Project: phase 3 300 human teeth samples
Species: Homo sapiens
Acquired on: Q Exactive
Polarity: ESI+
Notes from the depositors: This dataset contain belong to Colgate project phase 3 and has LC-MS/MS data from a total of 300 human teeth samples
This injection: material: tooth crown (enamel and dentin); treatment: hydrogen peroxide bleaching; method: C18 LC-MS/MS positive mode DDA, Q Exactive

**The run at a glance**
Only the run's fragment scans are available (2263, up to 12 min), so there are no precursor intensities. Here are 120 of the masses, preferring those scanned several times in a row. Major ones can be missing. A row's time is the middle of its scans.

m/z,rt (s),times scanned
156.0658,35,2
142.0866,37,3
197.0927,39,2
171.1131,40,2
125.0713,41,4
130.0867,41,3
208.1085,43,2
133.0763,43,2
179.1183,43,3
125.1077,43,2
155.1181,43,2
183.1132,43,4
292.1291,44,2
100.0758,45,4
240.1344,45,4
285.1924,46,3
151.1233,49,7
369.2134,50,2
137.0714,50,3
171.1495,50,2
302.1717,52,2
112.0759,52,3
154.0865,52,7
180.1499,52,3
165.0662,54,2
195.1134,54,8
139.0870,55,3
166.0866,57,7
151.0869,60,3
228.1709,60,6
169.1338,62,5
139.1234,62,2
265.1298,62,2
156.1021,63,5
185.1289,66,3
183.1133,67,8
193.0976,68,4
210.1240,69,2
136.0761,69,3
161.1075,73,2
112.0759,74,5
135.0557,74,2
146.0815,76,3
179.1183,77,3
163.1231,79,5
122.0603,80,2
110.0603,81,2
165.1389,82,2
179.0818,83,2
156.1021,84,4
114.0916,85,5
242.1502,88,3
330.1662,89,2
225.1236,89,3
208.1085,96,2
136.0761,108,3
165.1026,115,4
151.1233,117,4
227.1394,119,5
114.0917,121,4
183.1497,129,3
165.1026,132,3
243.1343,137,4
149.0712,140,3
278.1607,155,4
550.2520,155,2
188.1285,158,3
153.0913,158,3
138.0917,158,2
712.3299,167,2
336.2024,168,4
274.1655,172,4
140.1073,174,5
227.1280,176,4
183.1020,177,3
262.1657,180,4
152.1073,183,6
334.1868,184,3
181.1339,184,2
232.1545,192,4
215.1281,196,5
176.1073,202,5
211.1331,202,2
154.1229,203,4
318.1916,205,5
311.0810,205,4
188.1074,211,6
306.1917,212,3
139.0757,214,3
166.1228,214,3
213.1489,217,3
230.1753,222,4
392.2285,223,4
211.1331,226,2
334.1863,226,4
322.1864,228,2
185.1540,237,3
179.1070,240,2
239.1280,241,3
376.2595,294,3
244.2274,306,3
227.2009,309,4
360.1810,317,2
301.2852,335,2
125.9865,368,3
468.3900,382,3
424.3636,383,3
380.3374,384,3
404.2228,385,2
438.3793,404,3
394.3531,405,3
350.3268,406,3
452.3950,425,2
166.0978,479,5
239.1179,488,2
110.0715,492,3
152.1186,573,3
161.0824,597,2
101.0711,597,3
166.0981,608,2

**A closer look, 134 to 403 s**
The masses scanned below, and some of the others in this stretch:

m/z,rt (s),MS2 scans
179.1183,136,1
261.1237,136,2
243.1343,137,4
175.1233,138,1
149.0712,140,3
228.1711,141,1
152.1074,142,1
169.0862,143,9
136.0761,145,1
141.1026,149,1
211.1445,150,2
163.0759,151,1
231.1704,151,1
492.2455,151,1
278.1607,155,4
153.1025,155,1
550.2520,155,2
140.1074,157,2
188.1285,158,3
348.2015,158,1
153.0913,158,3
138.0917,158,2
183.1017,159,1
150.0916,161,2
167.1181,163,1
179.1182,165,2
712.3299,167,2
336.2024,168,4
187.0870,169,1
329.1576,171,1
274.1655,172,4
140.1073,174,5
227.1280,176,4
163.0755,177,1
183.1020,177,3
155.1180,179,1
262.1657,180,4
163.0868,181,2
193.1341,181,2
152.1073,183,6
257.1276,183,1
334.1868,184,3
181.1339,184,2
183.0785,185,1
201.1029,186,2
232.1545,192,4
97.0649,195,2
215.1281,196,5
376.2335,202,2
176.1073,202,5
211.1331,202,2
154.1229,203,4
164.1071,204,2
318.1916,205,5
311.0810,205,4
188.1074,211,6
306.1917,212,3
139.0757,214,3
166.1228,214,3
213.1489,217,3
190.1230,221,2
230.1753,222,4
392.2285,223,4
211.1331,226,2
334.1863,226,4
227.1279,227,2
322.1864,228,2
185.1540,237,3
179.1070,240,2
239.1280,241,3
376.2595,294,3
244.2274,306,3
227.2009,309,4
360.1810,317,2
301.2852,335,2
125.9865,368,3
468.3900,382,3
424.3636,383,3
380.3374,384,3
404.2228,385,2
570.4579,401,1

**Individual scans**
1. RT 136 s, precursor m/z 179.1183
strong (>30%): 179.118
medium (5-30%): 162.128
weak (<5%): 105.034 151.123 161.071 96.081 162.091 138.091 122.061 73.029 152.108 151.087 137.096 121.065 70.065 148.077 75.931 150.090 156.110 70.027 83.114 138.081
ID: Tentative composition C10H15N2O+. (p = 0.84).
Fragment ions: m/z 179.118 C10H15N2O+ precursor | m/z 162.091 C10H12NO+ (loss of NH3) | m/z 152.108 C9H14NO+ (loss of HCN) | m/z 151.123 C9H15N2+ (loss of CO) | m/z 151.087 C8H11N2O+ (loss of C2H4) | m/z 148.077 C9H10NO+ (loss of CH5N) | m/z 138.091 C8H12NO+ (loss of C2H3N) | m/z 137.096 C9H13O+ (loss of CH2N2) | m/z 122.061 C7H8NO+ (loss of C3H7N) | m/z 121.065 C8H9O+ (loss of C2H6N2) | m/z 105.034 C7H5O+ (loss of C3H10N2) | m/z 96.081 C6H10N+ (loss of C4H5NO) | m/z 70.065 C4H8N+ (loss of C6H7NO)

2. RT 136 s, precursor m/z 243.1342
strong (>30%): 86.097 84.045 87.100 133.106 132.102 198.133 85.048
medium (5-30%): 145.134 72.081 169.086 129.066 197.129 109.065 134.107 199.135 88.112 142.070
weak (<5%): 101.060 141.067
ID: Likely formula C11H18N2O4 ([M+H]+, ion C11H19N2O4+). (p = 0.83).
Fragment ions: m/z 197.129 C10H17N2O2+ (loss of CH2O2) | m/z 169.086 C9H13O3+ (loss of C2H6N2O) | m/z 145.134 C7H17N2O+ (loss of C4H2O3) | m/z 141.067 C6H9N2O2+ (loss of C5H10O2) | m/z 132.102 C6H14NO2+ (loss of C5H5NO2) | m/z 129.066 C5H9N2O2+ (loss of C6H10O2) | m/z 109.065 C7H9O+ (loss of C4H10N2O3) | m/z 101.060 C5H9O2+ (loss of C6H10N2O2) | m/z 88.112 C5H14N+ (loss of C6H5NO4) | m/z 86.097 C5H12N+ (loss of C6H7NO4) | m/z 84.045 C4H6NO+ (loss of C7H13NO3) | m/z 72.081 C4H10N+ (loss of C7H9NO4)
Chance of each structure for C11H18N2O4 [M+H]+: Pyroglutamylleucine, CC(C)CC(NC(=O)C1CCC(=O)N1)C(=O)O (11%) | CC=C(NC=O)C(=O)NC(CC(C)C)C(=O)O (in silico) (3%) | not listed (86%)

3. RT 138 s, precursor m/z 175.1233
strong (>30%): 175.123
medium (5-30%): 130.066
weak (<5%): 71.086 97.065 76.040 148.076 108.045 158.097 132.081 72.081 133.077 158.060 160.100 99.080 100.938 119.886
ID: Likely formula C11H14N2 ([M+H]+, ion C11H15N2+). (p = 0.90).
Fragment ions: m/z 175.123 C11H15N2+ precursor | m/z 158.097 C11H12N+ (loss of NH3) | m/z 133.077 C8H9N2+ (loss of C3H6) | m/z 132.081 C9H10N+ (loss of C2H5N) | m/z 130.066 C9H8N+ (loss of C2H7N) | m/z 72.081 C4H10N+ (loss of C7H5N) | m/z 71.086 C5H11+ (loss of C6H4N2)
Chance of each structure for C11H14N2 [M+H]+: Gramine, CN(C)Cc1c[nH]c2ccccc12 (17%) | N,N-dimethyl-4-pyridin-4-ylbuta-1,3-dien-1-amine, CN(C)C=CC=Cc1ccncc1 (5%) | 5-(2-Aminopropyl)indole, CC(N)Cc1ccc2[nH]ccc2c1 (4%) | not listed (74%)

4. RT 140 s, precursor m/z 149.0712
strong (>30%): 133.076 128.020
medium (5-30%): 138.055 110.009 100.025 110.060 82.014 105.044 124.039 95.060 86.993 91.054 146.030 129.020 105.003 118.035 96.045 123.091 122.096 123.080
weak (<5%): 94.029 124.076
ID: Tentative composition C8H9N2O+. Some main peaks are unassigned, so the spectrum may be mixed.

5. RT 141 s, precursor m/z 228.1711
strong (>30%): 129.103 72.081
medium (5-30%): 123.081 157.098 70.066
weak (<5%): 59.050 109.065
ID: Tentative composition C11H22N3O2+. (p = 0.76).
Fragment ions: m/z 157.098 C7H13N2O2+ (loss of C4H9N) | m/z 129.103 C6H13N2O+ (loss of C5H9NO) | m/z 123.081 C8H11O+ (loss of C3H11N3O) | m/z 109.065 C7H9O+ (loss of C4H13N3O) | m/z 72.081 C4H10N+ (loss of C7H12N2O2) | m/z 70.066 C4H8N+ (loss of C7H14N2O2) | m/z 59.050 C3H7O+ (loss of C8H15N3O)

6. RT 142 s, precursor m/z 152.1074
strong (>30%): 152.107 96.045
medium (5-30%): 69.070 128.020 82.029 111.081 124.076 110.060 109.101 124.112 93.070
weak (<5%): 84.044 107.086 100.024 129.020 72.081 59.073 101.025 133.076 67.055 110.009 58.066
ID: Tentative composition C9H14NO+. (p = 0.90).
Fragment ions: m/z 152.107 C9H14NO+ precursor | m/z 124.112 C8H14N+ (loss of CO) | m/z 124.076 C7H10NO+ (loss of C2H4) | m/z 111.081 C7H11O+ (loss of C2H3N) | m/z 110.060 C6H8NO+ (loss of C3H6) | m/z 109.101 C8H13+ (loss of HNCO) | m/z 107.086 C8H11+ (loss of CH3NO) | m/z 96.045 C5H6NO+ (loss of C4H8) | m/z 93.070 C7H9+ (loss of C2H5NO) | m/z 84.044 C4H6NO+ (loss of C5H8) | m/z 82.029 C4H4NO+ (loss of C5H10) | m/z 72.081 C4H10N+ (loss of C5H4O) | m/z 69.070 C5H9+ (loss of C4H5NO) | m/z 67.055 C5H7+ (loss of C4H7NO) | m/z 58.066 C3H8N+ (loss of C6H6O)

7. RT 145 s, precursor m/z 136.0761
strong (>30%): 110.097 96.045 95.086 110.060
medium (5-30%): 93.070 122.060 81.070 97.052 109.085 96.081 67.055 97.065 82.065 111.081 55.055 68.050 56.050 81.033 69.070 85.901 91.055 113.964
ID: The ion is C8H10NO+. (p = 0.95).
Fragment ions: m/z 122.060 C7H8NO+ (loss of CH2) | m/z 110.060 C6H8NO+ (loss of C2H2) | m/z 97.065 C6H9O+ (loss of C2HN) | m/z 96.045 C5H6NO+ (loss of C3H4) | m/z 93.070 C7H9+ (loss of HNCO) | m/z 91.055 C7H7+ (loss of CH3NO) | m/z 82.065 C5H8N+ (loss of C3H2O) | m/z 81.070 C6H9+ (loss of C2HNO) | m/z 81.033 C5H5O+ (loss of C3H5N) | m/z 69.070 C5H9+ (loss of C3HNO) | m/z 68.050 C4H6N+ (loss of C4H4O) | m/z 67.055 C5H7+ (loss of C3H3NO) | m/z 56.050 C3H6N+ (loss of C5H4O) | m/z 55.055 C4H7+ (loss of C4H3NO)

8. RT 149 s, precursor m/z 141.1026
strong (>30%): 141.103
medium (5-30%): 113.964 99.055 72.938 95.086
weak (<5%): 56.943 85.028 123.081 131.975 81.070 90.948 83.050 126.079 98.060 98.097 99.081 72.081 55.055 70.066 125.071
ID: Likely formula C7H12N2O ([M+H]+, ion C7H13N2O+).

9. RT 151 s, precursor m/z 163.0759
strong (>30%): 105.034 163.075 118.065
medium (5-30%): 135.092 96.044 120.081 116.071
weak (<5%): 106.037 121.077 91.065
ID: Likely formula C10H10O2 ([M+H]+, ion C10H11O2+). This scan alone may not settle the call. (p = 0.78).
Fragment ions: m/z 163.075 C10H11O2+ precursor | m/z 105.034 C7H5O+ (loss of C3H6O)
Chance of each structure for C10H10O2 [M+H]+: Benzoylacetone, CC(=O)CC(=O)c1ccccc1 (23%) | 6-(furan-2-yl)hex-5-yn-2-one, CC(=O)CCC#Cc1ccco1 (11%) | 1-(7-methoxycyclohepta-1,3,4,6-tetraen-1-yl)ethanone, COC1=CC=C=CC=C1C(C)=O (10%) | Allyl benzoate, C=CCOC(=O)c1ccccc1 (9%) | not listed (47%)

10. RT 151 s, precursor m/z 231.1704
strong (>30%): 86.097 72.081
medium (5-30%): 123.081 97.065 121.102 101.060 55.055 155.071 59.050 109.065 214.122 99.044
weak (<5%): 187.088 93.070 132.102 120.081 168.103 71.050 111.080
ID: [M+H]+ of C11H22N2O3; a weak lead is ValylIsoleucine, CCC(C)C(NC(=O)C(N)C(C)C)C(=O)O or something close to it. (p = 0.51).
Fragment ions: m/z 168.103 C9H14NO2+ | m/z 132.102 C6H14NO2+ (loss of C5H9NO) | m/z 123.081 C8H11O+ | m/z 121.102 C9H13+ | m/z 120.081 C8H10N+ | m/z 111.080 C7H11O+ (loss of C4H12N2O2) | m/z 109.065 C7H9O+ | m/z 101.060 C5H9O2+ (loss of C6H14N2O) | m/z 99.044 C5H7O2+ (loss of C6H16N2O) | m/z 97.065 C6H9O+ (loss of C5H14N2O2) | m/z 93.070 C7H9+ | m/z 86.097 C5H12N+ (loss of C6H11NO3) | m/z 72.081 C4H10N+ (loss of C7H13NO3) | m/z 71.050 C4H7O+ (loss of C7H16N2O2) | m/z 59.050 C3H7O+ (loss of C8H16N2O2) | m/z 55.055 C4H7+ (loss of C7H16N2O3)

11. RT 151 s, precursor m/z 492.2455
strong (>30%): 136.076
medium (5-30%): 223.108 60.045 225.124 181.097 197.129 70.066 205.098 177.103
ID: Likely formula C23H33N5O7 ([M+H]+, ion C23H34N5O7+). (p = 0.88).
Fragment ions: m/z 225.124 C11H17N2O3+ | m/z 223.108 C11H15N2O3+ | m/z 205.098 C11H13N2O2+ | m/z 197.129 C10H17N2O2+ | m/z 181.097 C9H13N2O2+ | m/z 177.103 C10H13N2O+ | m/z 136.076 C8H10NO+ | m/z 70.066 C4H8N+ | m/z 60.045 C2H6NO+
Chance of each structure for C23H33N5O7 [M+H]+: CC(C)CC(NC(=O)C1CCC(=O)N1)C(=O)NC(CO)C(=O)NC(Cc1ccc(O)cc1)C(N)=O (in silico) (14%) | not listed (86%)

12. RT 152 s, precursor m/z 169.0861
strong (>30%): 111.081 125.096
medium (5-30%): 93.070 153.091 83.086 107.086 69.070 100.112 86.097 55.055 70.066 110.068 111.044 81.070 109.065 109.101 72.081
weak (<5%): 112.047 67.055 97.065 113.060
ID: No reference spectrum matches. No confident formula. Neutral losses: CO2 to 125.096, C3H2O3 to 83.086. Small ions: 153.091 C9H13O2+, 125.096 C8H13O+, 111.081 C7H11O+, 111.044 C6H7O2+, 109.101 C8H13+, 109.065 C7H9O+, 107.086 C8H11+, 93.070 C7H9+, 83.086 C6H11+, 81.070 C6H9+, 69.070 C5H9+, 55.055 C4H7+.

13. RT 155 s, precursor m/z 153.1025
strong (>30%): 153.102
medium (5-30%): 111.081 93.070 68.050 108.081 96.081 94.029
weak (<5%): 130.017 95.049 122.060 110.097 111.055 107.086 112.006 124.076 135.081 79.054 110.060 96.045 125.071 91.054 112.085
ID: Likely formula C8H12N2O ([M+H]+, ion C8H13N2O+). (p = 0.73).
Fragment ions: m/z 153.102 C8H13N2O+ precursor | m/z 125.071 C6H9N2O+ (loss of C2H4) | m/z 124.076 C7H10NO+ (loss of CH3N) | m/z 122.060 C7H8NO+ (loss of CH5N) | m/z 111.081 C7H11O+ (loss of CH2N2) | m/z 111.055 C5H7N2O+ (loss of C3H6) | m/z 110.097 C7H12N+ (loss of HNCO) | m/z 110.060 C6H8NO+ (loss of C2H5N) | m/z 108.081 C7H10N+ (loss of CH3NO) | m/z 96.081 C6H10N+ (loss of C2H3NO) | m/z 96.045 C5H6NO+ (loss of C3H7N) | m/z 95.049 C6H7O+ (loss of C2H6N2) | m/z 94.029 C5H4NO+ (loss of C3H9N) | m/z 93.070 C7H9+ (loss of CH4N2O) | m/z 91.054 C7H7+ (loss of CH6N2O) | m/z 79.054 C6H7+ (loss of C2H6N2O) | m/z 68.050 C4H6N+ (loss of C4H7NO)

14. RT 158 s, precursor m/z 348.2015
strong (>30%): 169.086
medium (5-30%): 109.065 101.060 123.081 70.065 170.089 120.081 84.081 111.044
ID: Likely formula C16H26O7 ([M+NH4]+, ion C16H30NO7+). (p = 0.80).
Fragment ions: m/z 169.086 C9H13O3+ (loss of C7H17NO4) | m/z 123.081 C8H11O+ | m/z 111.044 C6H7O2+ | m/z 109.065 C7H9O+ | m/z 101.060 C5H9O2+

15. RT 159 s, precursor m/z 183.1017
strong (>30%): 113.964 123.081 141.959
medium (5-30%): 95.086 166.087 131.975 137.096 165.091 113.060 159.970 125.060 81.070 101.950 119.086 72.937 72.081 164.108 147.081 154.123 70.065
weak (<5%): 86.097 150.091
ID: Likely formula C10H14O3 ([M+H]+, ion C10H15O3+). Some main peaks are unassigned, so the spectrum may be mixed.

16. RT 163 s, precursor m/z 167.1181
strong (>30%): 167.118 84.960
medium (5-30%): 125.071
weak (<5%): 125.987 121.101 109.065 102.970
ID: The ion is C9H15N2O+.

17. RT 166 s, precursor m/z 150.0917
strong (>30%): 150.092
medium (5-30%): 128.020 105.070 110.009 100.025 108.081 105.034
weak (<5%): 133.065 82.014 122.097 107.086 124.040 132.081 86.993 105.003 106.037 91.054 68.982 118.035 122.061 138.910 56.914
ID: The ion is C9H12NO+.

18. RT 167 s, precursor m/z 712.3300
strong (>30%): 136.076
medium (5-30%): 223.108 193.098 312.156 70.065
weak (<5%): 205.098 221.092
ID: Likely formula C34H45N7O10 ([M+H]+, ion C34H46N7O10+). (p = 0.85).
Fragment ions: m/z 312.156 C14H22N3O5+ | m/z 223.108 C11H15N2O3+ | m/z 221.092 C11H13N2O3+ | m/z 205.098 C11H13N2O2+ | m/z 193.098 C10H13N2O2+ | m/z 136.076 C8H10NO+ | m/z 70.065 C4H8N+
Chance of each structure for C34H45N7O10 [M+H]+: CC(C)CC(NC(=O)C1CCC(=O)N1)C(=O)NC(CO)C(=O)NC(Cc1ccc(O)cc1)C(=O)NCC(=O)NC(Cc1ccc(O)cc1)C(N)=O (in silico) (11%) | CCC(C)C(NC(=O)C1CCC(=O)N1)C(=O)NC(CO)C(=O)NC(Cc1ccc(O)cc1)C(=O)NCC(=O)NC(Cc1ccc(O)cc1)C(N)=O (in silico) (3%) | not listed (86%)

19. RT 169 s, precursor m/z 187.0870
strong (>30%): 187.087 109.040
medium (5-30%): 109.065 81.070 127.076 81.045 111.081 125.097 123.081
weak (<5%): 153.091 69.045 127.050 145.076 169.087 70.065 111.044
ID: Likely formula C11H10N2O ([M+H]+, ion C11H11N2O+). (p = 0.76).
Fragment ions: m/z 187.087 C11H11N2O+ precursor | m/z 145.076 C9H9N2+ (loss of C2H2O) | m/z 109.065 C7H9O+ (loss of C4H2N2) | m/z 109.040 C5H5N2O+ (loss of C6H6) | m/z 81.045 C4H5N2+ (loss of C7H6O) | m/z 69.045 C3H5N2+ (loss of C8H6O)

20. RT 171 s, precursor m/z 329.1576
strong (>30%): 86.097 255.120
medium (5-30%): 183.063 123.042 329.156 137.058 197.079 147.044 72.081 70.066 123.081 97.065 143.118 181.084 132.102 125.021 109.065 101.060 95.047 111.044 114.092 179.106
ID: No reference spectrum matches. Ranked ion formulas (unconfirmed): C12H21N6O5+ 0.12. Small ions: 143.118 C7H15N2O+, 132.102 C6H14NO2+, 123.081 C8H11O+, 114.092 C6H12NO+, 111.044 C6H7O2+, 109.065 C7H9O+, 101.060 C5H9O2+, 97.065 C6H9O+, 86.097 C5H12N+, 72.081 C4H10N+, 70.066 C4H8N+. Possible markers: 86.097 (leucine or isoleucine immonium).

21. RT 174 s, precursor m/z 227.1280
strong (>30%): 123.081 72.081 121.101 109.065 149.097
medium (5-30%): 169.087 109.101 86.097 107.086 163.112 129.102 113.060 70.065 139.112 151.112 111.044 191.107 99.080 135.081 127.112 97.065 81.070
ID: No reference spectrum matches. No confident formula. Neutral losses: 2 H2O to 191.107, CH2O2 + H2O to 163.112, C6H10O4 to 81.070. Small ions: 169.087 C9H13O3+, 163.112 C11H15O+, 151.112 C10H15O+, 149.097 C10H13O+, 139.112 C9H15O+, 135.081 C9H11O+, 127.112 C8H15O+, 123.081 C8H11O+, 121.101 C9H13+, 113.060 C6H9O2+, 111.044 C6H7O2+, 109.101 C8H13+, 109.065 C7H9O+, 107.086 C8H11+, 99.080 C6H11O+, 97.065 C6H9O+, 86.097 C5H12N+, 81.070 C6H9+, 72.081 C4H10N+, 70.065 C4H8N+. Possible markers: 86.097 (leucine or isoleucine immonium).

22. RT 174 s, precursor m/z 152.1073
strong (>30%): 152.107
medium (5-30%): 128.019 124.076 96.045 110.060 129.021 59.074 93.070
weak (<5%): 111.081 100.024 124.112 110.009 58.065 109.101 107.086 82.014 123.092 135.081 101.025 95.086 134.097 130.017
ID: The ion is C9H14NO+. (p = 0.99).
Fragment ions: m/z 152.107 C9H14NO+ precursor | m/z 135.081 C9H11O+ (loss of NH3) | m/z 134.097 C9H12N+ (loss of H2O) | m/z 124.112 C8H14N+ (loss of CO) | m/z 124.076 C7H10NO+ (loss of C2H4) | m/z 111.081 C7H11O+ (loss of C2H3N) | m/z 110.060 C6H8NO+ (loss of C3H6) | m/z 109.101 C8H13+ (loss of HNCO) | m/z 107.086 C8H11+ (loss of CH3NO) | m/z 96.045 C5H6NO+ (loss of C4H8) | m/z 95.086 C7H11+ (loss of C2H3NO) | m/z 93.070 C7H9+ (loss of C2H5NO) | m/z 58.065 C3H8N+ (loss of C6H6O)

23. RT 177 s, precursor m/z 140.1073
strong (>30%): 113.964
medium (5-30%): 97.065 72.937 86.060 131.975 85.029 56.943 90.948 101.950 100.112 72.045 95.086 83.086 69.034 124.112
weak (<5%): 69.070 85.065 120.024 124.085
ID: Tentative composition C8H14NO+. Some main peaks are unassigned, so the spectrum may be mixed.

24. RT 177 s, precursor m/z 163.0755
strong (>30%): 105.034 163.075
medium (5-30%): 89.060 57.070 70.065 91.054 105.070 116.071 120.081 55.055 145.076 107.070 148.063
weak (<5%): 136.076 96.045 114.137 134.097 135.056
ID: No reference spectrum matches. No confident formula. Small ions: 105.070 C8H9+, 91.054 C7H7+, 70.065 C4H8N+, 57.070 C4H9+, 55.055 C4H7+.

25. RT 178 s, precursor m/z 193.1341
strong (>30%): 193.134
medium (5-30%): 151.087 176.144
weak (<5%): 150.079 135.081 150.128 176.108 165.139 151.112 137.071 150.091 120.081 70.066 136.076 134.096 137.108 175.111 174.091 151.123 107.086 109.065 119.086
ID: Tentative composition C11H17N2O+. (p = 0.67).
Fragment ions: m/z 193.134 C11H17N2O+ precursor | m/z 176.108 C11H14NO+ (loss of NH3) | m/z 165.139 C10H17N2+ (loss of CO) | m/z 151.123 C9H15N2+ (loss of C2H2O) | m/z 151.112 C10H15O+ (loss of CH2N2) | m/z 151.087 C8H11N2O+ (loss of C3H6) | m/z 150.128 C10H16N+ (loss of HNCO) | m/z 150.079 C8H10N2O+• | m/z 137.108 C8H13N2+ (loss of C3H4O) | m/z 137.071 C7H9N2O+ (loss of C4H8) | m/z 136.076 C8H10NO+ (loss of C3H7N) | m/z 135.081 C9H11O+ (loss of C2H6N2) | m/z 134.096 C9H12N+ (loss of C2H5NO) | m/z 120.081 C8H10N+ (loss of C3H7NO) | m/z 119.086 C9H11+ (loss of C2H6N2O) | m/z 109.065 C7H9O+ (loss of C4H8N2) | m/z 107.086 C8H11+ (loss of C3H6N2O) | m/z 70.066 C4H8N+ (loss of C7H9NO)
Chance of each structure for C11H16N2O [M+H]+: Le-pyrrolopyrazine B, CC(C)Cc1ncc2n(c1=O)CCC2 (13%) | not listed (87%)

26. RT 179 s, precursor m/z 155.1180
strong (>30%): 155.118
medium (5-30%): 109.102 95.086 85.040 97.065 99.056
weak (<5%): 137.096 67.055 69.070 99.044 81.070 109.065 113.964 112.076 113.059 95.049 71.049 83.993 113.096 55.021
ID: Likely formula C8H14N2O ([M+H]+, ion C8H15N2O+). (p = 0.87).
Fragment ions: m/z 155.118 C8H15N2O+ precursor | m/z 113.096 C7H13O+ (loss of CH2N2) | m/z 112.076 C6H10NO+ (loss of C2H5N) | m/z 109.065 C7H9O+ (loss of CH6N2) | m/z 99.056 C4H7N2O+ (loss of C4H8) | m/z 97.065 C6H9O+ (loss of C2H6N2) | m/z 95.086 C7H11+ (loss of CH4N2O) | m/z 95.049 C6H7O+ (loss of C2H8N2) | m/z 85.040 C3H5N2O+ (loss of C5H10) | m/z 81.070 C6H9+ (loss of C2H6N2O) | m/z 71.049 C4H7O+ (loss of C4H8N2) | m/z 69.070 C5H9+ (loss of C3H6N2O) | m/z 67.055 C5H7+ (loss of C3H8N2O)
Chance of each structure for C8H14N2O [M+H]+: 4-pentyl-1,3-dihydroimidazol-2-one, CCCCCc1c[nH]c(=O)[nH]1 (13%) | not listed (87%)

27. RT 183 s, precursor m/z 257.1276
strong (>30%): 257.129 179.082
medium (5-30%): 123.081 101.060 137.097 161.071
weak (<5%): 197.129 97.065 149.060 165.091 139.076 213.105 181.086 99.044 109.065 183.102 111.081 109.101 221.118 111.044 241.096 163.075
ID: Tentative composition C15H17N2O2+. (p = 0.78).
Fragment ions: m/z 257.129 C15H17N2O2+ precursor | m/z 179.082 C9H11N2O2+ (loss of C6H6) | m/z 165.091 C10H13O2+ (loss of C5H4N2) | m/z 163.075 C10H11O2+ (loss of C5H6N2) | m/z 161.071 C9H9N2O+ (loss of C6H8O) | m/z 149.060 C9H9O2+ (loss of C6H8N2) | m/z 139.076 C8H11O2+ (loss of C7H6N2) | m/z 137.097 C9H13O+ (loss of C6H4N2O) | m/z 123.081 C8H11O+ (loss of C7H6N2O) | m/z 111.081 C7H11O+ (loss of C8H6N2O) | m/z 111.044 C6H7O2+ (loss of C9H10N2) | m/z 109.101 C8H13+ (loss of C7H4N2O2) | m/z 109.065 C7H9O+ (loss of C8H8N2O) | m/z 101.060 C5H9O2+ (loss of C10H8N2) | m/z 99.044 C5H7O2+ (loss of C10H10N2) | m/z 97.065 C6H9O+ (loss of C9H8N2O)

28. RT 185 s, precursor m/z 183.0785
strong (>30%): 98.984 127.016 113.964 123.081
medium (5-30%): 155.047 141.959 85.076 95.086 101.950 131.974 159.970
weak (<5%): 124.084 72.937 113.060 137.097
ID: [M+H]+ of C6H15O4P; a weak lead is Triethyl phosphate, CCOP(=O)(OCC)OCC or something close to it. (p = 0.66).
Fragment ions: m/z 155.047 C4H12O4P+ (loss of C2H4) | m/z 127.016 C2H8O4P+ (loss of C4H8) | m/z 98.984 H4O4P+ (loss of C6H12)
Chance of each structure for C6H15O4P [M+H]+: Triethyl phosphate, CCOP(=O)(OCC)OCC (18%) | not listed (82%)

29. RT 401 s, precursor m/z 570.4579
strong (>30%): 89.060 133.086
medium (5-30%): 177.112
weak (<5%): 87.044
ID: Likely formula C29H60O9 ([M+NH4]+, ion C29H64NO9+). (p = 0.95). Class: Organooxygen compounds.
Fragment ions: m/z 177.112 C8H17O4+ | m/z 133.086 C6H13O3+ | m/z 89.060 C4H9O2+ | m/z 87.044 C4H7O2+
Chance of each structure for C29H60O9 [M+NH4]+: CCCCCCCCCCCC(C)OCCOCCOCCOCCOCCOCCOCCOCCO (26%) | CCCCCCCCCCCCCOCCOCCOCCOCCOCCOCCOCCOCCO (14%) | CCCCCCCCCCC(CC)OCCOCCOCCOCCOCCOCCOCCOCCO (in silico) (4%) | CCCCCCC(CCCCCC)OCCOCCOCCOCCOCCOCCOCCOCCO (in silico) (3%) | not listed (53%)

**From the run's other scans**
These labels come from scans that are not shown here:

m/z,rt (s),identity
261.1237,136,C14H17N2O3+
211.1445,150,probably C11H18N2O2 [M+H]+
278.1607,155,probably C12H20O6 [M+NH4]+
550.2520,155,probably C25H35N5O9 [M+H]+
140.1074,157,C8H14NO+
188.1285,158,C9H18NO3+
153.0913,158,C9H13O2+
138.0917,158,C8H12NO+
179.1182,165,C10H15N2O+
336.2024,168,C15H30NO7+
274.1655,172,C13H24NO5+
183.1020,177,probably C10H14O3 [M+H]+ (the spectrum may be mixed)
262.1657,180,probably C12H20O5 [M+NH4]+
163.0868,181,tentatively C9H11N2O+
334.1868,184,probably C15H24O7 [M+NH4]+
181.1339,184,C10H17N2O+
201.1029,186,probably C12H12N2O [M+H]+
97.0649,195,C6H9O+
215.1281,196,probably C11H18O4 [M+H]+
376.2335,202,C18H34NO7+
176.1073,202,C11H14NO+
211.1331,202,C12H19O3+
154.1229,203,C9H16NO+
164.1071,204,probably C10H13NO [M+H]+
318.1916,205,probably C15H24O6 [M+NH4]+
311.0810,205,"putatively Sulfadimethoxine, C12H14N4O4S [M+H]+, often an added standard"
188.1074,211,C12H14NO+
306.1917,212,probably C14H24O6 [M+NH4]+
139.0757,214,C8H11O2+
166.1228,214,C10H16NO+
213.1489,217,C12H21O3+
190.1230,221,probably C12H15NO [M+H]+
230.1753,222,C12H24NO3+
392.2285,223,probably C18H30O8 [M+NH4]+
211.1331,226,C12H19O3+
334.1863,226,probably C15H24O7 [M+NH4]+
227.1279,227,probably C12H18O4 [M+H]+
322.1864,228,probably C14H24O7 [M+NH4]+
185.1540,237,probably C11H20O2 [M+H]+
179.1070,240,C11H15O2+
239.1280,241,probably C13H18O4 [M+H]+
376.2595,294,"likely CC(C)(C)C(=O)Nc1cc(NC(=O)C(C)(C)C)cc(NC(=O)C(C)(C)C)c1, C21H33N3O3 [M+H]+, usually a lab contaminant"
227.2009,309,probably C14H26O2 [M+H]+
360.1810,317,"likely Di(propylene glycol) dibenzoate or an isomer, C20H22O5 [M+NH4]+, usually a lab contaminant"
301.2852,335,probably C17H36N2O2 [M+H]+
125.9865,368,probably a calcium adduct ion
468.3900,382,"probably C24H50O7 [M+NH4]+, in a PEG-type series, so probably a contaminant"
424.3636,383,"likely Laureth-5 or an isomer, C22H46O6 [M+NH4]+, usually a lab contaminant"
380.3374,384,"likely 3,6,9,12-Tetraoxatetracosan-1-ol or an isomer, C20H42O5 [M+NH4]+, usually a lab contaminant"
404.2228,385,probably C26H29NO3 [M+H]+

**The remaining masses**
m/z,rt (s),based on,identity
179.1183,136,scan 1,tentatively C10H15N2O+
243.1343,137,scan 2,probably C11H18N2O4 [M+H]+
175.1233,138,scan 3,probably C11H14N2 [M+H]+
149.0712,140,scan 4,tentatively C8H9N2O+ (the spectrum may be mixed)
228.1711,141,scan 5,tentatively C11H22N3O2+
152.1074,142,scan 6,tentatively C9H14NO+
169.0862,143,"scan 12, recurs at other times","unknown (perhaps background, or a peak's tail)"
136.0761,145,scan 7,C8H10NO+
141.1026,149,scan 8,probably C7H12N2O [M+H]+
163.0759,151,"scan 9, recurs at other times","probably C10H10O2 [M+H]+ (perhaps background, or a peak's tail)"
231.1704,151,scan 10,"tentatively ValylIsoleucine or an isomer, C11H22N2O3 [M+H]+"
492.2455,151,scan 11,probably C23H33N5O7 [M+H]+
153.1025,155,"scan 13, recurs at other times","probably C8H12N2O [M+H]+ (perhaps background, or a peak's tail)"
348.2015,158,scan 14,probably C16H26O7 [M+NH4]+
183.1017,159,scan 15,probably C10H14O3 [M+H]+ (the spectrum may be mixed)
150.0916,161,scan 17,probably C9H12NO+
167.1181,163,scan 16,probably C9H15N2O+
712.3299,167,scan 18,probably C34H45N7O10 [M+H]+
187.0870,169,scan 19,probably C11H10N2O [M+H]+
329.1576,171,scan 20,unknown
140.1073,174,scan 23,tentatively C8H14NO+ (the spectrum may be mixed)
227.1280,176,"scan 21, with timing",probably [M+H-H2O]+ of the molecule that gives 262.1657 (C12H20O5)
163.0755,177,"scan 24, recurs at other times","unknown (perhaps background, or a peak's tail)"
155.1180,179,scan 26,probably C8H14N2O [M+H]+
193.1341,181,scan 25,tentatively C11H17N2O+
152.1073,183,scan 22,C9H14NO+
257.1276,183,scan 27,tentatively C15H17N2O2+
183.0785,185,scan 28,"tentatively Triethyl phosphate or an isomer, C6H15O4P [M+H]+, usually a lab contaminant"
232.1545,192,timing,probably [M+NH4]+ of the molecule that gives 215.1281 (C11H18O4)
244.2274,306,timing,probably [M+NH4]+ of the molecule that gives 227.2009 (C14H26O2)
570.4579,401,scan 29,probably C29H60O9 [M+NH4]+

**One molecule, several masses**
- At 180 s, 2 masses probably come from one molecule, C12H20O5: 262.1657 [M+NH4]+ and 227.1280 [M+H-H2O]+.
- At 196 s, 2 masses probably come from one molecule, C11H18O4: 215.1281 [M+H]+ and 232.1545 [M+NH4]+.
- At 309 s, 2 masses probably come from one molecule, C14H26O2: 227.2009 [M+H]+ and 244.2274 [M+NH4]+.